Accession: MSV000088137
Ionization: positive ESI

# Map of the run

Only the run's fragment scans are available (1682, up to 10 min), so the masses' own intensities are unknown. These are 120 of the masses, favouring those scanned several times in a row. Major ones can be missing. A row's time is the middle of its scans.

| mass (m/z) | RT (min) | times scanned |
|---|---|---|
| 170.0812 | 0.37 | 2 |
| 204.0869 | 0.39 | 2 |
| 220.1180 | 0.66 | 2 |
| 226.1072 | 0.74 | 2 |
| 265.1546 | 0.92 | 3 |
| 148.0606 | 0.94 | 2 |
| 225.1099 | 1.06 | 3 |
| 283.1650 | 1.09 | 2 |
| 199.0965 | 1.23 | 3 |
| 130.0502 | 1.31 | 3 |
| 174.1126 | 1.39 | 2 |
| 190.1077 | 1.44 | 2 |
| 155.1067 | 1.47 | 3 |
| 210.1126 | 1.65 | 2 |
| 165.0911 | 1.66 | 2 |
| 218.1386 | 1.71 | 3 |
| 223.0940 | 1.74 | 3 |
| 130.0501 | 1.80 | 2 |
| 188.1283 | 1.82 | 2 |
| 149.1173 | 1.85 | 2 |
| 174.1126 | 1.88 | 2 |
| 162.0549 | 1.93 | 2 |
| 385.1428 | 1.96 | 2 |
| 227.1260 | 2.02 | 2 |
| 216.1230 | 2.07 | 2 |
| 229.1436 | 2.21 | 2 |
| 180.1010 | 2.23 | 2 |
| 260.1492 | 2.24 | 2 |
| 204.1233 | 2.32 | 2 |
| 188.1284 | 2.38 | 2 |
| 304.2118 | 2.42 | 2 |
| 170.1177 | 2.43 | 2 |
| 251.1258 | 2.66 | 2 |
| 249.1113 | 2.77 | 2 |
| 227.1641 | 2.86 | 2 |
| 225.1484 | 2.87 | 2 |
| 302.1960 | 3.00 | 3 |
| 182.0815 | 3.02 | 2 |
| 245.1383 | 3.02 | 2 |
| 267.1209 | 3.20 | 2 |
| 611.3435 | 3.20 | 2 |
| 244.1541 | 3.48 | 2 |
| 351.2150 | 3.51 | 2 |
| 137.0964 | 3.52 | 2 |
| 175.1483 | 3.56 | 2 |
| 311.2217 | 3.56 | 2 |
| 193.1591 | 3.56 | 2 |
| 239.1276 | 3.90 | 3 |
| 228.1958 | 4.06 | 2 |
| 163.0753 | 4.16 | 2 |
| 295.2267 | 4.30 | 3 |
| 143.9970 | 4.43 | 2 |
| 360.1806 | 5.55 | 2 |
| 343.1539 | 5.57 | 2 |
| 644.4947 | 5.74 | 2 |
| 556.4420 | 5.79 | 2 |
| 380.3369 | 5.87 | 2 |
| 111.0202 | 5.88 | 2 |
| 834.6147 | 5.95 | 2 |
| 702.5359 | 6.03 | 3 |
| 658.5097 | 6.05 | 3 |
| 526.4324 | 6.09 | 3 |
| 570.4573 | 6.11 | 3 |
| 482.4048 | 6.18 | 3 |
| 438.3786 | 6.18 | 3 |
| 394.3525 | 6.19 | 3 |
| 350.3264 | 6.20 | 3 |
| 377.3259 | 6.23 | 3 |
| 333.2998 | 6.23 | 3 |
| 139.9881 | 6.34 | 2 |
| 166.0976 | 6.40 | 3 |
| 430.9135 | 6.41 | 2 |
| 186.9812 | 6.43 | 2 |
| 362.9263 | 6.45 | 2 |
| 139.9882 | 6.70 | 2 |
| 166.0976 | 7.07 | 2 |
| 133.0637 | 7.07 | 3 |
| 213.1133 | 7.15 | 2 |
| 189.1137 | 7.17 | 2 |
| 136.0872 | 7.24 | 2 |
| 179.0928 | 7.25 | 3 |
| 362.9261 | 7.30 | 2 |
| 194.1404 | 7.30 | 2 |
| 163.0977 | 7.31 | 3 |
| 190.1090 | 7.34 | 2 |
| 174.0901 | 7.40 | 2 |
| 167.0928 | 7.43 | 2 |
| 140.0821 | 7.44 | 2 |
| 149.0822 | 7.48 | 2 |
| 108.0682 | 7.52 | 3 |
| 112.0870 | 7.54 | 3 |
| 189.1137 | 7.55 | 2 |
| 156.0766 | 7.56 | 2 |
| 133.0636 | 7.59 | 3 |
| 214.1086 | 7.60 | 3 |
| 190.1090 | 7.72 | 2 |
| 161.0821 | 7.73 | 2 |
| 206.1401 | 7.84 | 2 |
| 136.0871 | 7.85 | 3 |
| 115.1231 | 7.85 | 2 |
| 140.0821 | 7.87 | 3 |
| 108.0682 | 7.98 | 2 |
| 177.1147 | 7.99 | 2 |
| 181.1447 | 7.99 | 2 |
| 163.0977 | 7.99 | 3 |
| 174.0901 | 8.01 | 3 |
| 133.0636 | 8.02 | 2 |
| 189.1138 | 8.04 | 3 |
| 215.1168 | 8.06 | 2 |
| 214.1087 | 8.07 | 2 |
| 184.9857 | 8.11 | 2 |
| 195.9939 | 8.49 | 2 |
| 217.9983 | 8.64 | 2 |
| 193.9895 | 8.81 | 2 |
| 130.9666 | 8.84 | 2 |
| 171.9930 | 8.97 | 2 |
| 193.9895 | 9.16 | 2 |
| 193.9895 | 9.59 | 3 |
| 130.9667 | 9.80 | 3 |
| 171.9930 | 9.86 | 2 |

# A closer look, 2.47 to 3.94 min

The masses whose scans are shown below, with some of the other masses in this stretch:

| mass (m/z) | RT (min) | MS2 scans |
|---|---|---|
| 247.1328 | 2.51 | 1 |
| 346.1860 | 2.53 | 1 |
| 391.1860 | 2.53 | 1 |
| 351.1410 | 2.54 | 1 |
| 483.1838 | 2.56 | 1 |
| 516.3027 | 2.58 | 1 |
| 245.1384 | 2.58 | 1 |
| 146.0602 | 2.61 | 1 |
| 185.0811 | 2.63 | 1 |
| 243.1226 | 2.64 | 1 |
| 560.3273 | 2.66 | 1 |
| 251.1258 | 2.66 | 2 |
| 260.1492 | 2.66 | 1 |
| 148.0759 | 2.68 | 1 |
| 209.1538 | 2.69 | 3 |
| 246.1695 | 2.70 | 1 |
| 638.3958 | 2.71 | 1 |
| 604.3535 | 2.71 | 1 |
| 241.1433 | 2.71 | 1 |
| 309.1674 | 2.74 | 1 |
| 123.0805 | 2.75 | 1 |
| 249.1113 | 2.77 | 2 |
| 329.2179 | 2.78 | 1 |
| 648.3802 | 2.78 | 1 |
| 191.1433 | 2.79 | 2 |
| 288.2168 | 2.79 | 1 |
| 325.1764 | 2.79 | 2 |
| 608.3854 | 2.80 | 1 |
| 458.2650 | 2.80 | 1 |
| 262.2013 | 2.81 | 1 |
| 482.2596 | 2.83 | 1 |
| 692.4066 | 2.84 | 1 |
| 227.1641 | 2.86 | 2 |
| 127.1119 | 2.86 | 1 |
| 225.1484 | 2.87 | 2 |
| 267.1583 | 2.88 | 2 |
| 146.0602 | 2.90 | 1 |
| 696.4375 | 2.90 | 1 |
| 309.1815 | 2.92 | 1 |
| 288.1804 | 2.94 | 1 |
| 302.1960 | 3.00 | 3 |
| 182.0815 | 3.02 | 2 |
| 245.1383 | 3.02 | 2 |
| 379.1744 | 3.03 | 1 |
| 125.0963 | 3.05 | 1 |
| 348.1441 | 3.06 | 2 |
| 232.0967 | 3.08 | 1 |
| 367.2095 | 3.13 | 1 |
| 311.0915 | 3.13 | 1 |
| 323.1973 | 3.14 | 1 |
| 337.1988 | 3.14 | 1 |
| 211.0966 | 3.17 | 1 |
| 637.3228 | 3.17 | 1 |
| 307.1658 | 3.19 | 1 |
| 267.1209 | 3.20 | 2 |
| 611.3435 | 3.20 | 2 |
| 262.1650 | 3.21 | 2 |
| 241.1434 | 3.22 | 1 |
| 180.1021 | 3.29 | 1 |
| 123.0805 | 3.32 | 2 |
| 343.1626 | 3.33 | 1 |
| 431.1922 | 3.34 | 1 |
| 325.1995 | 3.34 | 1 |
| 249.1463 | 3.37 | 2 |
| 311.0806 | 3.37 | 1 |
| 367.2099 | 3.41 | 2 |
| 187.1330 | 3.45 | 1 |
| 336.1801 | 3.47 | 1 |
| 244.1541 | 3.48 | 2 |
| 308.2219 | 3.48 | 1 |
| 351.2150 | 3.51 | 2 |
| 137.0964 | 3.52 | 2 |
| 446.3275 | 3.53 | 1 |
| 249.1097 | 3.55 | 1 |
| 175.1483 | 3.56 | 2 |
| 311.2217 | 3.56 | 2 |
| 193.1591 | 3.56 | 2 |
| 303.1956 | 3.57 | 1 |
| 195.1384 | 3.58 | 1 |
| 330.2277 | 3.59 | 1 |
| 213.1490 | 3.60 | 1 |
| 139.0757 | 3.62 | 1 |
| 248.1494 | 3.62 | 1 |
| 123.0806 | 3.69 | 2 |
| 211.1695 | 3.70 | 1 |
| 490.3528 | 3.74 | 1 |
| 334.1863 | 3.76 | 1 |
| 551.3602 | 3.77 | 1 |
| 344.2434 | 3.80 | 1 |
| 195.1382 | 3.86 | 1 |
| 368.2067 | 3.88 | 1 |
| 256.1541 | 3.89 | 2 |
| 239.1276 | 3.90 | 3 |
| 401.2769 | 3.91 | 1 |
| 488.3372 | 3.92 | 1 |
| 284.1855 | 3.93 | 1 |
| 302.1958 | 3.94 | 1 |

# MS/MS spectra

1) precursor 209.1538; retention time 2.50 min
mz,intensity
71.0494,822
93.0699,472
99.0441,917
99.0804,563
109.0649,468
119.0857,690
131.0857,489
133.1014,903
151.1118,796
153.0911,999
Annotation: Precursor ion composition C13H21O2+; no structure assigned.
Assigned peaks: m/z 71.0494 C4H7O+; m/z 93.0699 C7H9+; m/z 99.0441 C5H7O2+; m/z 99.0804 C6H11O+; m/z 109.0649 C7H9O+; m/z 119.0857 C9H11+; m/z 131.0857 C10H11+; m/z 133.1014 C10H13+; m/z 151.1118 C10H15O+; m/z 153.0911 C9H13O2+

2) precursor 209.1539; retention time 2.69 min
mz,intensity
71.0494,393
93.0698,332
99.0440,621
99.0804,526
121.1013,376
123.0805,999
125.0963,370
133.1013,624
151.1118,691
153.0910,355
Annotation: The ion is C13H21O2+.
Assigned peaks: m/z 71.0494 C4H7O+; m/z 93.0698 C7H9+; m/z 99.0440 C5H7O2+; m/z 99.0804 C6H11O+; m/z 121.1013 C9H13+; m/z 123.0805 C8H11O+; m/z 125.0963 C8H13O+; m/z 133.1013 C10H13+; m/z 151.1118 C10H15O+; m/z 153.0910 C9H13O2+

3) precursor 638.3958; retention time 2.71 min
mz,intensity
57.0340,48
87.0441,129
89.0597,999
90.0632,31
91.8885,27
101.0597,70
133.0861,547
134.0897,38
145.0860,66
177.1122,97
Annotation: Likely formula C27H56O15 ([M+NH4]+, ion C27H60NO15+). Class: Glycerolipids.
Assigned peaks: m/z 57.0340 C3H5O+; m/z 87.0441 C4H7O2+; m/z 89.0597 C4H9O2+; m/z 101.0597 C5H9O2+; m/z 133.0861 C6H13O3+; m/z 145.0860 C7H13O3+; m/z 177.1122 C8H17O4+
Structure candidates for C27H56O15 [M+NH4]+, most likely first: OCCOCCOCCOCCOCCOCCOCCOCCOCCOCCOCCOCOCCOCCO: 11%; OCCOCCOCCOCCOCCOCCOCC(O)COCCOCCOCCOCCOCCOCCO (in silico): 10%; something else: 79%

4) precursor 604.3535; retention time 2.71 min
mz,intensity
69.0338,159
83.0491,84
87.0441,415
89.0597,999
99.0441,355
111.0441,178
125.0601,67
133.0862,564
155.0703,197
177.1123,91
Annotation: Likely formula C26H50O14 ([M+NH4]+, ion C26H54NO14+).
Assigned peaks: m/z 69.0338 C4H5O+; m/z 83.0491 C5H7O+; m/z 87.0441 C4H7O2+; m/z 89.0597 C4H9O2+; m/z 99.0441 C5H7O2+; m/z 111.0441 C6H7O2+; m/z 125.0601 C7H9O2+; m/z 133.0862 C6H13O3+; m/z 155.0703 C8H11O3+; m/z 177.1123 C8H17O4+

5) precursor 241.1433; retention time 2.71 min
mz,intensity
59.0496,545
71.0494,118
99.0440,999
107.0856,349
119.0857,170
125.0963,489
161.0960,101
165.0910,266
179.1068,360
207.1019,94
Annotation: Likely formula C13H20O4 ([M+H]+, ion C13H21O4+).
Assigned peaks: m/z 59.0496 C3H7O+; m/z 71.0494 C4H7O+; m/z 99.0440 C5H7O2+; m/z 107.0856 C8H11+; m/z 119.0857 C9H11+; m/z 125.0963 C8H13O+; m/z 161.0960 C11H13O+; m/z 165.0910 C10H13O2+; m/z 179.1068 C11H15O2+; m/z 207.1019 C12H15O3+
Structure candidates for C13H20O4 [M+H]+, most likely first: 6,6-dimethylundecane-2,5,7,10-tetrone, CC(=O)CCC(=O)C(C)(C)C(=O)CCC(C)=O (in silico): 13%; tridecane-2,5,9,12-tetrone, CC(=O)CCC(=O)CCCC(=O)CCC(C)=O: 8%; CC12CCC3(OO1)C(C)(C)CCC(=O)C3(C)O2: 3%; something else: 76%

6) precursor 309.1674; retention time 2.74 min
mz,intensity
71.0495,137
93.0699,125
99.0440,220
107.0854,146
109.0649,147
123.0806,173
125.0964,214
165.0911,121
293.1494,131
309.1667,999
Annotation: Best ion formula, uncertain: C15H26NaO5+. A better scan would help confirm this.
Assigned peaks: m/z 71.0495 C4H7O+; m/z 93.0699 C7H9+; m/z 99.0440 C5H7O2+; m/z 107.0854 C8H11+; m/z 109.0649 C7H9O+; m/z 123.0806 C8H11O+; m/z 125.0964 C8H13O+; m/z 165.0911 C10H13O2+; m/z 309.1667 C15H26NaO5+ precursor

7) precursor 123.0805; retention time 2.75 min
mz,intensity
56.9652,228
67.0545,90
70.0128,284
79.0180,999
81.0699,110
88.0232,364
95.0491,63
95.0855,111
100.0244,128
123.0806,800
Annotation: Likely formula C8H10O ([M+H]+, ion C8H11O+).
Assigned peaks: m/z 67.0545 C5H7+; m/z 79.0180 C5H3O+; m/z 81.0699 C6H9+; m/z 95.0491 C6H7O+; m/z 95.0855 C7H11+; m/z 123.0806 C8H11O+ precursor

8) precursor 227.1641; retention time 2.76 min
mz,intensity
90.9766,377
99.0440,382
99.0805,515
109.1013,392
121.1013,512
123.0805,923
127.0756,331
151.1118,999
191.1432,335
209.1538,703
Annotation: The ion is C13H23O3+.
Assigned peaks: m/z 99.0440 C5H7O2+; m/z 99.0805 C6H11O+; m/z 109.1013 C8H13+; m/z 121.1013 C9H13+; m/z 123.0805 C8H11O+; m/z 127.0756 C7H11O2+; m/z 151.1118 C10H15O+; m/z 191.1432 C13H19O+; m/z 209.1538 C13H21O2+

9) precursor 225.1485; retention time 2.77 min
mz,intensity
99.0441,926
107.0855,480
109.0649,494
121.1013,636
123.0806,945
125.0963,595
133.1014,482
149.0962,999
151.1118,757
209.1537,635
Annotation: The ion is C13H21O3+.
Assigned peaks: m/z 99.0441 C5H7O2+; m/z 107.0855 C8H11+; m/z 109.0649 C7H9O+; m/z 121.1013 C9H13+; m/z 123.0806 C8H11O+; m/z 125.0963 C8H13O+; m/z 133.1014 C10H13+; m/z 149.0962 C10H13O+; m/z 151.1118 C10H15O+

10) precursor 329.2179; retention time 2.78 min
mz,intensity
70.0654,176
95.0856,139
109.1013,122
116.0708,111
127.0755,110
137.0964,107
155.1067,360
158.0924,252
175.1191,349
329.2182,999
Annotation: Likely formula C15H28N4O4 ([M+H]+, ion C15H29N4O4+). Class: Carboxylic acids and derivatives.
Assigned peaks: m/z 70.0654 C4H8N+; m/z 95.0856 C7H11+; m/z 109.1013 C8H13+; m/z 116.0708 C5H10NO2+; m/z 127.0755 C7H11O2+; m/z 137.0964 C9H13O+; m/z 155.1067 C9H15O2+; m/z 158.0924 C6H12N3O2+; m/z 175.1191 C6H15N4O2+; m/z 329.2182 C15H29N4O4+ precursor

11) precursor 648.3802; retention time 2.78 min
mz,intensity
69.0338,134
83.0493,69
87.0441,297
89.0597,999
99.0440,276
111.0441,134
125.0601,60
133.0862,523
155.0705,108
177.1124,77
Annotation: Likely formula C28H54O15 ([M+NH4]+, ion C28H58NO15+).
Assigned peaks: m/z 69.0338 C4H5O+; m/z 83.0493 C5H7O+; m/z 87.0441 C4H7O2+; m/z 89.0597 C4H9O2+; m/z 99.0440 C5H7O2+; m/z 111.0441 C6H7O2+; m/z 125.0601 C7H9O2+; m/z 133.0862 C6H13O3+; m/z 155.0705 C8H11O3+; m/z 177.1124 C8H17O4+
Structure candidates for C28H54O15 [M+NH4]+, most likely first: OCCOCCOCCOCCOCCOCCOC1COC2C(OCCOCCOCCOCCOCCO)COC12 (in silico): 14%; something else: 86%

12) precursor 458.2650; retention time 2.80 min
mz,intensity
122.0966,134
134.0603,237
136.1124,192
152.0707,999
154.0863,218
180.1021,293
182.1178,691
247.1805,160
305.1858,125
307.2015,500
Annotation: Best ion formula, uncertain: C25H36N3O5+.
Assigned peaks: m/z 122.0966 C8H12N+; m/z 134.0603 C8H8NO+; m/z 136.1124 C9H14N+; m/z 152.0707 C8H10NO2+; m/z 154.0863 C8H12NO2+; m/z 180.1021 C10H14NO2+; m/z 182.1178 C10H16NO2+; m/z 247.1805 C15H23N2O+; m/z 305.1858 C17H25N2O3+; m/z 307.2015 C17H27N2O3+

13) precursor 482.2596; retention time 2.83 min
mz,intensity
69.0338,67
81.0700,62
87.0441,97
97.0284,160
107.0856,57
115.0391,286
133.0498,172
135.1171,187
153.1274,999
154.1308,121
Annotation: Level 3: related to the [M+NH4]+ ion of a known compound, CC(O)C=CC1C(C)CC(OC2OC(COC3OCC(O)(CO)C3O)C(O)C(O)C2O)CC1(C)C, with -C3H6 (-42.0470 Da). That gives C21H36O11 ([M+NH4]+). Treat the relationship as a lead only.
Assigned peaks: m/z 69.0338 C4H5O+; m/z 81.0700 C6H9+; m/z 87.0441 C4H7O2+; m/z 97.0284 C5H5O2+; m/z 107.0856 C8H11+; m/z 115.0391 C5H7O3+; m/z 133.0498 C5H9O4+; m/z 135.1171 C10H15+; m/z 153.1274 C10H17O+

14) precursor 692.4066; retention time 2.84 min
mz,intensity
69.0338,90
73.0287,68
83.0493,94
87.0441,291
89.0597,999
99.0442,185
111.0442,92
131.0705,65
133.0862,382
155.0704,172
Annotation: Likely formula C30H58O16 ([M+NH4]+, ion C30H62NO16+).
Assigned peaks: m/z 69.0338 C4H5O+; m/z 73.0287 C3H5O2+; m/z 83.0493 C5H7O+; m/z 87.0441 C4H7O2+; m/z 89.0597 C4H9O2+; m/z 99.0442 C5H7O2+; m/z 111.0442 C6H7O2+; m/z 131.0705 C6H11O3+; m/z 133.0862 C6H13O3+; m/z 155.0704 C8H11O3+

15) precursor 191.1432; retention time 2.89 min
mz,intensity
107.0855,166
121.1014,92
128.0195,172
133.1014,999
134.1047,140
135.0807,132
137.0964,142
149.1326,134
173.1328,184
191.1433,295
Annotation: The ion is C13H19O+.
Assigned peaks: m/z 107.0855 C8H11+; m/z 121.1014 C9H13+; m/z 133.1014 C10H13+; m/z 135.0807 C9H11O+; m/z 137.0964 C9H13O+; m/z 149.1326 C11H17+; m/z 173.1328 C13H17+; m/z 191.1433 C13H19O+ precursor

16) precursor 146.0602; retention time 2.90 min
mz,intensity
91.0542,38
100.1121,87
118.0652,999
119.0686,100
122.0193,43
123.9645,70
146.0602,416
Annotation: The ion is C9H8NO+. Class: Indoles and derivatives.
Assigned peaks: m/z 118.0652 C8H8N+; m/z 146.0602 C9H8NO+ precursor

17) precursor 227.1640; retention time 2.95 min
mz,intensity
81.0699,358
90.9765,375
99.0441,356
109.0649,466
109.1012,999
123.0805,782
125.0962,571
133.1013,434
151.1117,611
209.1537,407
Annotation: Likely formula C13H22O3 ([M+H]+, ion C13H23O3+).
Assigned peaks: m/z 81.0699 C6H9+; m/z 99.0441 C5H7O2+; m/z 109.0649 C7H9O+; m/z 109.1012 C8H13+; m/z 123.0805 C8H11O+; m/z 125.0962 C8H13O+; m/z 133.1013 C10H13+; m/z 151.1117 C10H15O+; m/z 209.1537 C13H21O2+

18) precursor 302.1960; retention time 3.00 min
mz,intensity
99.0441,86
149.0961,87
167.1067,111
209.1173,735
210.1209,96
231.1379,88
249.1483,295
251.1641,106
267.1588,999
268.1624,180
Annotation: Likely formula C15H24O5 ([M+NH4]+, ion C15H28NO5+).
Assigned peaks: m/z 99.0441 C5H7O2+; m/z 149.0961 C10H13O+; m/z 167.1067 C10H15O2+; m/z 209.1173 C12H17O3+; m/z 231.1379 C15H19O2+; m/z 249.1483 C15H21O3+; m/z 267.1588 C15H23O4+

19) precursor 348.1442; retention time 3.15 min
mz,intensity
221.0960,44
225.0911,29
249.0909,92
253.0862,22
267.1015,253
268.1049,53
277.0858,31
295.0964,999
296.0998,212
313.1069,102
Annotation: The ion is C18H22NO6+.
Assigned peaks: m/z 221.0960 C16H13O+; m/z 249.0909 C17H13O2+; m/z 267.1015 C17H15O3+; m/z 295.0964 C18H15O4+; m/z 313.1069 C18H17O5+

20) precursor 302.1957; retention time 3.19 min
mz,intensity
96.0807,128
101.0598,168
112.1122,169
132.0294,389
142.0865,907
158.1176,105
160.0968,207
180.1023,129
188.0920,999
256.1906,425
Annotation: Likely formula C15H27NO5 ([M+H]+, ion C15H28NO5+). Class: Carboxylic acids and derivatives.
Assigned peaks: m/z 96.0807 C6H10N+; m/z 101.0598 C5H9O2+; m/z 112.1122 C7H14N+; m/z 132.0294 C4H6NO4+; m/z 142.0865 C7H12NO2+; m/z 158.1176 C8H16NO2+; m/z 160.0968 C7H14NO3+; m/z 188.0920 C8H14NO4+; m/z 256.1906 C14H26NO3+

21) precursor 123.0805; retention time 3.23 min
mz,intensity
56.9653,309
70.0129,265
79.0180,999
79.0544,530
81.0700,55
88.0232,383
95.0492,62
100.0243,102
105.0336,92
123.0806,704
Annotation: Likely formula C8H10O ([M+H]+, ion C8H11O+).
Assigned peaks: m/z 79.0180 C5H3O+; m/z 79.0544 C6H7+; m/z 81.0700 C6H9+; m/z 95.0492 C6H7O+; m/z 123.0806 C8H11O+ precursor

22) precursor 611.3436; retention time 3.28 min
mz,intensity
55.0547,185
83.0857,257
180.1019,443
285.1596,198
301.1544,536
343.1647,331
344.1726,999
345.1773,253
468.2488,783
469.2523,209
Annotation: Likely formula C33H46N4O7 ([M+H]+, ion C33H47N4O7+). Class: Tetrapyrroles and derivatives.
Assigned peaks: m/z 55.0547 C4H7+; m/z 83.0857 C6H11+; m/z 180.1019 C10H14NO2+; m/z 285.1596 C17H21N2O2+; m/z 301.1544 C17H21N2O3+; m/z 343.1647 C19H23N2O4+; m/z 344.1726 C19H24N2O4+•; m/z 468.2488 C26H34N3O5+

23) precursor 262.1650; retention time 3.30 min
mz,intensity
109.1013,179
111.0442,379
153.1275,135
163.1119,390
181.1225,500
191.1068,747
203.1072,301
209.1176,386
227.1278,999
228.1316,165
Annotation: Likely formula C12H20O5 ([M+NH4]+, ion C12H24NO5+).
Assigned peaks: m/z 109.1013 C8H13+; m/z 111.0442 C6H7O2+; m/z 153.1275 C10H17O+; m/z 163.1119 C11H15O+; m/z 181.1225 C11H17O2+; m/z 191.1068 C12H15O2+; m/z 209.1176 C12H17O3+; m/z 227.1278 C12H19O4+

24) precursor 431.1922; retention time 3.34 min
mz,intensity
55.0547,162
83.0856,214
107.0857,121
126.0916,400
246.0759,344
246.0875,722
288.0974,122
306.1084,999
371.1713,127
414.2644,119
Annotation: Neutral losses: C2H4O2 to 371.1713. Formula candidates: C21H27N4O6+ 0.53. The first would be C21H26N4O6 as [M+H]+. Under C21H27N4O6+: peaks explained: 371.1713 C19H23N4O4+, 306.1084 C14H16N3O5+, 288.0974 C14H14N3O4+, 246.0875 C12H12N3O3+, 246.0759 C13H12NO4+, 126.0916 C7H12NO+, 107.0857 C8H11+, 83.0856 C6H11+, 55.0547 C4H7+.

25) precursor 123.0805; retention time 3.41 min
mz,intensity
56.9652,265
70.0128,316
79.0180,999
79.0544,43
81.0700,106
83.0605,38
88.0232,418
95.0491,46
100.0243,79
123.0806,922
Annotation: Likely formula C8H10O ([M+H]+, ion C8H11O+).
Assigned peaks: m/z 79.0180 C5H3O+; m/z 79.0544 C6H7+; m/z 81.0700 C6H9+; m/z 95.0491 C6H7O+; m/z 123.0806 C8H11O+ precursor

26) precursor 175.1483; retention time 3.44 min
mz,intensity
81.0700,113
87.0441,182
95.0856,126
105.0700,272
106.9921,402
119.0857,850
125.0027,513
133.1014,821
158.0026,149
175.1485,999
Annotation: The ion is C13H19+.
Assigned peaks: m/z 81.0700 C6H9+; m/z 95.0856 C7H11+; m/z 105.0700 C8H9+; m/z 119.0857 C9H11+; m/z 133.1014 C10H13+; m/z 175.1485 C13H19+ precursor

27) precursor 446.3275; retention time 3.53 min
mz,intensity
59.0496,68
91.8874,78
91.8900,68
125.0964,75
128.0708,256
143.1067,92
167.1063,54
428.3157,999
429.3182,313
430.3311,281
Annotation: Best ion formula, uncertain: C27H44NO4+.
Assigned peaks: m/z 59.0496 C3H7O+; m/z 125.0964 C8H13O+; m/z 128.0708 C6H10NO2+; m/z 143.1067 C8H15O2+; m/z 167.1063 C10H15O2+; m/z 428.3157 C27H42NO3+

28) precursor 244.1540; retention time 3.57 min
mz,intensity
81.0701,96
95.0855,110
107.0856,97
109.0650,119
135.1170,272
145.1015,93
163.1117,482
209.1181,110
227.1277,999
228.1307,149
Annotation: The ion is C12H22NO4+.
Assigned peaks: m/z 81.0701 C6H9+; m/z 95.0855 C7H11+; m/z 107.0856 C8H11+; m/z 109.0650 C7H9O+; m/z 135.1170 C10H15+; m/z 145.1015 C11H13+; m/z 163.1117 C11H15O+; m/z 209.1181 C12H17O3+; m/z 227.1277 C12H19O4+

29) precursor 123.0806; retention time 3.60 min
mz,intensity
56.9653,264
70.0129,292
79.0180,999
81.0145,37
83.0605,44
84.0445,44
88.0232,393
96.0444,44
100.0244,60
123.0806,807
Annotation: Likely formula C8H10O ([M+H]+, ion C8H11O+).
Assigned peaks: m/z 79.0180 C5H3O+; m/z 123.0806 C8H11O+ precursor

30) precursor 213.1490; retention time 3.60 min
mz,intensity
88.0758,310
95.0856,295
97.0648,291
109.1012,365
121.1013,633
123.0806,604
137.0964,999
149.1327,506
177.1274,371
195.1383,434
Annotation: Likely formula C12H20O3 ([M+H]+, ion C12H21O3+).
Assigned peaks: m/z 95.0856 C7H11+; m/z 97.0648 C6H9O+; m/z 109.1012 C8H13+; m/z 121.1013 C9H13+; m/z 123.0806 C8H11O+; m/z 137.0964 C9H13O+; m/z 149.1327 C11H17+; m/z 177.1274 C12H17O+; m/z 195.1383 C12H19O2+

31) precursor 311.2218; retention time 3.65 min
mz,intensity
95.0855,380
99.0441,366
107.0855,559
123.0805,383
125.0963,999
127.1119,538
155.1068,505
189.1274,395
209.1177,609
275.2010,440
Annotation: The ion is C18H31O4+.
Assigned peaks: m/z 95.0855 C7H11+; m/z 99.0441 C5H7O2+; m/z 107.0855 C8H11+; m/z 123.0805 C8H11O+; m/z 125.0963 C8H13O+; m/z 127.1119 C8H15O+; m/z 155.1068 C9H15O2+; m/z 209.1177 C12H17O3+; m/z 275.2010 C18H27O2+

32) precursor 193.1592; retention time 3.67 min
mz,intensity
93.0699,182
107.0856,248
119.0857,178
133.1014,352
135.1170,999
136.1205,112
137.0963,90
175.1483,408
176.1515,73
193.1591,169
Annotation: The ion is C13H21O+.
Assigned peaks: m/z 93.0699 C7H9+; m/z 107.0856 C8H11+; m/z 119.0857 C9H11+; m/z 133.1014 C10H13+; m/z 135.1170 C10H15+; m/z 137.0963 C9H13O+; m/z 175.1483 C13H19+; m/z 193.1591 C13H21O+ precursor

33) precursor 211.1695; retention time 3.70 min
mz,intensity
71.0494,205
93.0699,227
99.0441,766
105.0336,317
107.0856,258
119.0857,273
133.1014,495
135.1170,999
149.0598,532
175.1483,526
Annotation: Likely formula C13H22O2 ([M+H]+, ion C13H23O2+).
Assigned peaks: m/z 71.0494 C4H7O+; m/z 93.0699 C7H9+; m/z 99.0441 C5H7O2+; m/z 107.0856 C8H11+; m/z 133.1014 C10H13+; m/z 135.1170 C10H15+; m/z 175.1483 C13H19+

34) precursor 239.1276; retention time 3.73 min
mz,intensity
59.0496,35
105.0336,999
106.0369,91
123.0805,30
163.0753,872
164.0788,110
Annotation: Likely formula C13H18O4 ([M+H]+, ion C13H19O4+).
Assigned peaks: m/z 105.0336 C7H5O+; m/z 163.0753 C10H11O2+
Structure candidates for C13H18O4 [M+H]+, most likely first: 2-[2-(2-methoxyethoxy)ethoxy]-1-phenylethanone, COCCOCCOCC(=O)c1ccccc1: 14%; 1-(2-hydroxypropoxy)propan-2-yl benzoate, CC(O)COCC(C)OC(=O)c1ccccc1: 9%; something else: 77%

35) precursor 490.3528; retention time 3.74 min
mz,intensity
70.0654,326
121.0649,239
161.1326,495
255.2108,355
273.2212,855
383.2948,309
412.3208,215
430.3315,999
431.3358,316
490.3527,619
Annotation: Likely formula C29H47NO5 ([M+H]+, ion C29H48NO5+). Class: Steroids and steroid derivatives.
Assigned peaks: m/z 70.0654 C4H8N+; m/z 121.0649 C8H9O+; m/z 161.1326 C12H17+; m/z 255.2108 C19H27+; m/z 273.2212 C19H29O+; m/z 383.2948 C26H39O2+; m/z 412.3208 C27H42NO2+; m/z 430.3315 C27H44NO3+; m/z 490.3527 C29H48NO5+ precursor
Structure candidates for C29H47NO5 [M+H]+, most likely first: CC(=O)OC1CC(CO)CNC12OC1CC3C4CCC5CC(O)CCC5(C)C4CCC3(C)C1C2C (in silico): 15%; CC(=O)OC1CCC2(C)C(CCC3C2CCC2(C)C3CC3OC4(NCC(CO)CC4O)C(C)C32)C1 (in silico): 3%; something else: 82%

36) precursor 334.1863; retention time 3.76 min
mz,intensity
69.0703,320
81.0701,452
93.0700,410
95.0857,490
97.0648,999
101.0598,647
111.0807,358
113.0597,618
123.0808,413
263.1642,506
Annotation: Likely formula C15H24O7 ([M+NH4]+, ion C15H28NO7+).
Assigned peaks: m/z 69.0703 C5H9+; m/z 81.0701 C6H9+; m/z 93.0700 C7H9+; m/z 95.0857 C7H11+; m/z 97.0648 C6H9O+; m/z 101.0598 C5H9O2+; m/z 111.0807 C7H11O+; m/z 113.0597 C6H9O2+; m/z 123.0808 C8H11O+
Structure candidates for C15H24O7 [M+NH4]+, most likely first: CC1(C)OCC(C2OC(C)(C)OC2C2OC(C)(C)OC2=O)O1: 11%; something else: 89%

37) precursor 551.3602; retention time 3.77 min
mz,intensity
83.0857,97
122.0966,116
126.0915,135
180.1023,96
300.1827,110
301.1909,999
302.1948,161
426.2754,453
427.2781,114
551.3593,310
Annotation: Best ion formula, uncertain: C32H47N4O4+.
Assigned peaks: m/z 83.0857 C6H11+; m/z 122.0966 C8H12N+; m/z 126.0915 C7H12NO+; m/z 180.1023 C10H14NO2+; m/z 300.1827 C18H24N2O2+•; m/z 301.1909 C18H25N2O2+; m/z 426.2754 C25H36N3O3+; m/z 551.3593 C32H47N4O4+ precursor

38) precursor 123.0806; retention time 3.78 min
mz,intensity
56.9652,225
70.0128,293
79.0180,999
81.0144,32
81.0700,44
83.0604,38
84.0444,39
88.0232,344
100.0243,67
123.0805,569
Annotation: Likely formula C8H10O ([M+H]+, ion C8H11O+).
Assigned peaks: m/z 79.0180 C5H3O+; m/z 81.0700 C6H9+; m/z 123.0805 C8H11O+ precursor

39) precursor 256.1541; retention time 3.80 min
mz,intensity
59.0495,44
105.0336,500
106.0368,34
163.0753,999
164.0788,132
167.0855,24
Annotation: Appears at about the same time as scan 34, and the two masses fit one molecule, C13H18O4, as [M+H]+ there and [M+NH4]+ here. So this ion is probably C13H22NO4+.
Assigned peaks: m/z 59.0495 C3H7O+; m/z 105.0336 C7H5O+; m/z 163.0753 C10H11O2+

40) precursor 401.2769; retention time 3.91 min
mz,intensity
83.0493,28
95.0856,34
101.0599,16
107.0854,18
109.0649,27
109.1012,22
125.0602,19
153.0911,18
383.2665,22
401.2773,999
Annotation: Best ion formula, uncertain: C22H38N2NaO3+. Another ion of the same compound would help confirm this.
Assigned peaks: m/z 83.0493 C5H7O+; m/z 95.0856 C7H11+; m/z 101.0599 C5H9O2+; m/z 107.0854 C8H11+; m/z 109.0649 C7H9O+; m/z 109.1012 C8H13+; m/z 125.0602 C7H9O2+; m/z 153.0911 C9H13O2+; m/z 383.2665 C22H36N2NaO2+; m/z 401.2773 C22H38N2NaO3+ precursor

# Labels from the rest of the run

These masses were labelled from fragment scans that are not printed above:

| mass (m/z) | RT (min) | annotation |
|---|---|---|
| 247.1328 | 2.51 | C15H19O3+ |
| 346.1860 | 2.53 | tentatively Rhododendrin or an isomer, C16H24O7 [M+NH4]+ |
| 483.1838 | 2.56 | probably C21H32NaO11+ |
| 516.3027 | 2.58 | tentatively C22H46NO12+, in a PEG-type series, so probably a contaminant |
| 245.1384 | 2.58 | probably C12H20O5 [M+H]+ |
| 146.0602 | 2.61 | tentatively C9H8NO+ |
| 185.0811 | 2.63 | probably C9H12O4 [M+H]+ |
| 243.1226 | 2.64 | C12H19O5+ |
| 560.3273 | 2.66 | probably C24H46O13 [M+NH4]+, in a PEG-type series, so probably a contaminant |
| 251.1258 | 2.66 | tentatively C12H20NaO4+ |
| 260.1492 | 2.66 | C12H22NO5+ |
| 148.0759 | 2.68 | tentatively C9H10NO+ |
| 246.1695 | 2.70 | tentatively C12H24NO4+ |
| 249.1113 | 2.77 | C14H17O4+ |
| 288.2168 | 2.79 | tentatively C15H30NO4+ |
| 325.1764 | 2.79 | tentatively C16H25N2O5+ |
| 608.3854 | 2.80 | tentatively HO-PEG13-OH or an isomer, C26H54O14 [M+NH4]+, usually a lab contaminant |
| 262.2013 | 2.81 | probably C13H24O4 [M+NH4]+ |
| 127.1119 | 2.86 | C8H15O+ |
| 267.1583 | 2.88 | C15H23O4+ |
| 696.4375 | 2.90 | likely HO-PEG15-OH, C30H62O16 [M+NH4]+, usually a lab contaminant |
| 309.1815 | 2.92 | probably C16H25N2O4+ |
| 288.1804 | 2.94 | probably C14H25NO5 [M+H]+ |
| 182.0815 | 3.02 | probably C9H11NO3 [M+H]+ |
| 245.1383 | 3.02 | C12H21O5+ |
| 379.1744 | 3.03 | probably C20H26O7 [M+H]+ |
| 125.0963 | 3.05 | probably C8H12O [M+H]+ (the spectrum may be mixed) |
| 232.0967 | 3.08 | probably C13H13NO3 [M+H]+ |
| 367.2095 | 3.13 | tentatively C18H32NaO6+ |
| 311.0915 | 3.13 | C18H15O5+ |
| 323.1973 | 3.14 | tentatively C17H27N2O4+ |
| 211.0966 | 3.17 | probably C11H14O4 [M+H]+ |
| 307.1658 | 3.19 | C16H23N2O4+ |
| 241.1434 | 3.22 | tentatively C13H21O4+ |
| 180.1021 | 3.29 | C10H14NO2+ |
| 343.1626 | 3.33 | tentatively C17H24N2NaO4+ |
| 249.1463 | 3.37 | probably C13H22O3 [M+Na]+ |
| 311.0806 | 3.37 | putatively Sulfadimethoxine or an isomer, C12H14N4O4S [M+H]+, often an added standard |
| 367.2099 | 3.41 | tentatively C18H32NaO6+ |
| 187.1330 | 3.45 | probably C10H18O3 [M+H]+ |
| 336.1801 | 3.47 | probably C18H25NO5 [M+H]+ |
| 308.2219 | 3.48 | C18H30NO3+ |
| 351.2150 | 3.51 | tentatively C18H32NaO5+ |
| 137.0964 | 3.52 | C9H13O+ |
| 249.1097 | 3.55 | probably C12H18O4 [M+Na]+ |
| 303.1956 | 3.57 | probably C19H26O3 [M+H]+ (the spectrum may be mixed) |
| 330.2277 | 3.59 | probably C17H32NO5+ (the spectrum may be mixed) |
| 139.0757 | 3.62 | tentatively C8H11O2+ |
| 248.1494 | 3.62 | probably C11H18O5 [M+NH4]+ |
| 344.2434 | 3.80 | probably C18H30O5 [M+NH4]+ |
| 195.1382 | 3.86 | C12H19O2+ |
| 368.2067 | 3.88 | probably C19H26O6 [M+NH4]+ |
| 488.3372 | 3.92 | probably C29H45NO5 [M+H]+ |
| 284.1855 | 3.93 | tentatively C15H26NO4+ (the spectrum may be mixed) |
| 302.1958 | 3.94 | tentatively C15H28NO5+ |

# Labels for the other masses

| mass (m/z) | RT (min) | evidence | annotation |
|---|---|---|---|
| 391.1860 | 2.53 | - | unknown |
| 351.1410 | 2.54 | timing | probably [M+Na]+ of the molecule that gives 346.1860 (tentatively Rhododendrin or an isomer) |
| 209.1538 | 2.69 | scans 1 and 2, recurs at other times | C13H21O2+ (perhaps background, or a peak's tail) |
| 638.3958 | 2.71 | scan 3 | probably C27H56O15 [M+NH4]+ |
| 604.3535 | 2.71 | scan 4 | probably C26H50O14 [M+NH4]+, in a PEG-type series, so probably a contaminant |
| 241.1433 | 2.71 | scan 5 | probably C13H20O4 [M+H]+ |
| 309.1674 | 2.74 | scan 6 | tentatively C15H26NaO5+ |
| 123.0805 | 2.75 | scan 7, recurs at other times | probably C8H10O [M+H]+ (perhaps background, or a peak's tail) |
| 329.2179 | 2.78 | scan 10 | probably C15H28N4O4 [M+H]+ |
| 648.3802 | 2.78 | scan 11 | probably C28H54O15 [M+NH4]+, in a PEG-type series, so probably a contaminant |
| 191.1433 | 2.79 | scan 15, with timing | probably [M+H-2H2O]+ of the molecule that gives 227.1641 (C13H22O3) |
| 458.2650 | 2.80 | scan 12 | tentatively C25H36N3O5+ |
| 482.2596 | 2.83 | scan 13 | probably C21H36O11 [M+NH4]+ |
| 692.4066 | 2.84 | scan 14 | probably C30H58O16 [M+NH4]+, in a PEG-type series, so probably a contaminant |
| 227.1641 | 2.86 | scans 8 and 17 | probably C13H22O3 [M+H]+ |
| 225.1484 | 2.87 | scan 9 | C13H21O3+ |
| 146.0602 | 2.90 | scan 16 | C9H8NO+ |
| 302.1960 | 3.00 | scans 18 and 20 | probably C15H24O5 [M+NH4]+ |
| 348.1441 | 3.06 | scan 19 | C18H22NO6+ |
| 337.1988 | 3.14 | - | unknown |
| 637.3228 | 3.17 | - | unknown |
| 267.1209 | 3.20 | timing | probably [M+Na]+ of the molecule that gives 262.1650 (C12H20O5) |
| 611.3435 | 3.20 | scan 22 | probably C33H46N4O7 [M+H]+ |
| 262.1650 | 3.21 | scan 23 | probably C12H20O5 [M+NH4]+ |
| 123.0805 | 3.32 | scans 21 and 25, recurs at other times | probably C8H10O [M+H]+ (perhaps background, or a peak's tail) |
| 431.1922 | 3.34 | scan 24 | unknown |
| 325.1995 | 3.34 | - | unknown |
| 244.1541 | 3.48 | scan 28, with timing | probably [M+NH4]+ of the molecule that gives 249.1097 (C12H18O4) |
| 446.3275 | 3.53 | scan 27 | tentatively C27H44NO4+ |
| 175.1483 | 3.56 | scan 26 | C13H19+ |
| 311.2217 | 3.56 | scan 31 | C18H31O4+ |
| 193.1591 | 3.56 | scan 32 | C13H21O+ |
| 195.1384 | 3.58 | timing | probably [M+H-H2O]+ of the molecule that gives 213.1490 (C12H20O3) |
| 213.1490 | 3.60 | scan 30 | probably C12H20O3 [M+H]+ |
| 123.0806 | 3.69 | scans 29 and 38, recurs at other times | probably C8H10O [M+H]+ (perhaps background, or a peak's tail) |
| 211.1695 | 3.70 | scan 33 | probably C13H22O2 [M+H]+ |
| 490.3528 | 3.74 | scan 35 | probably C29H47NO5 [M+H]+ |
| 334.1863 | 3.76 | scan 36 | probably C15H24O7 [M+NH4]+ |
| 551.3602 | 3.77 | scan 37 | tentatively C32H47N4O4+ |
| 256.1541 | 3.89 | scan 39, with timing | probably [M+NH4]+ of the molecule that gives 239.1276 (C13H18O4) |
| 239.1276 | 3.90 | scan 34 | probably C13H18O4 [M+H]+ |
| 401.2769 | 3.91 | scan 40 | tentatively C22H38N2NaO3+ |

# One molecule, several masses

- At 2.53 min, 2 masses probably come from one molecule, tentatively Rhododendrin or an isomer (C16H24O7): 346.1860 [M+NH4]+ and 351.1410 [M+Na]+.
- At 2.86 min, 2 masses probably come from one molecule, C13H22O3: 227.1641 [M+H]+ and 191.1433 [M+H-2H2O]+.
- At 3.21 min, 2 masses probably come from one molecule, C12H20O5: 262.1650 [M+NH4]+ and 267.1209 [M+Na]+.
- At 3.55 min, 2 masses probably come from one molecule, C12H18O4: 249.1097 [M+Na]+ and 244.1541 [M+NH4]+.
- At 3.60 min, 2 masses probably come from one molecule, C12H20O3: 213.1490 [M+H]+ and 195.1384 [M+H-H2O]+.
- At 3.90 min, 2 masses probably come from one molecule, C13H18O4: 239.1276 [M+H]+ and 256.1541 [M+NH4]+.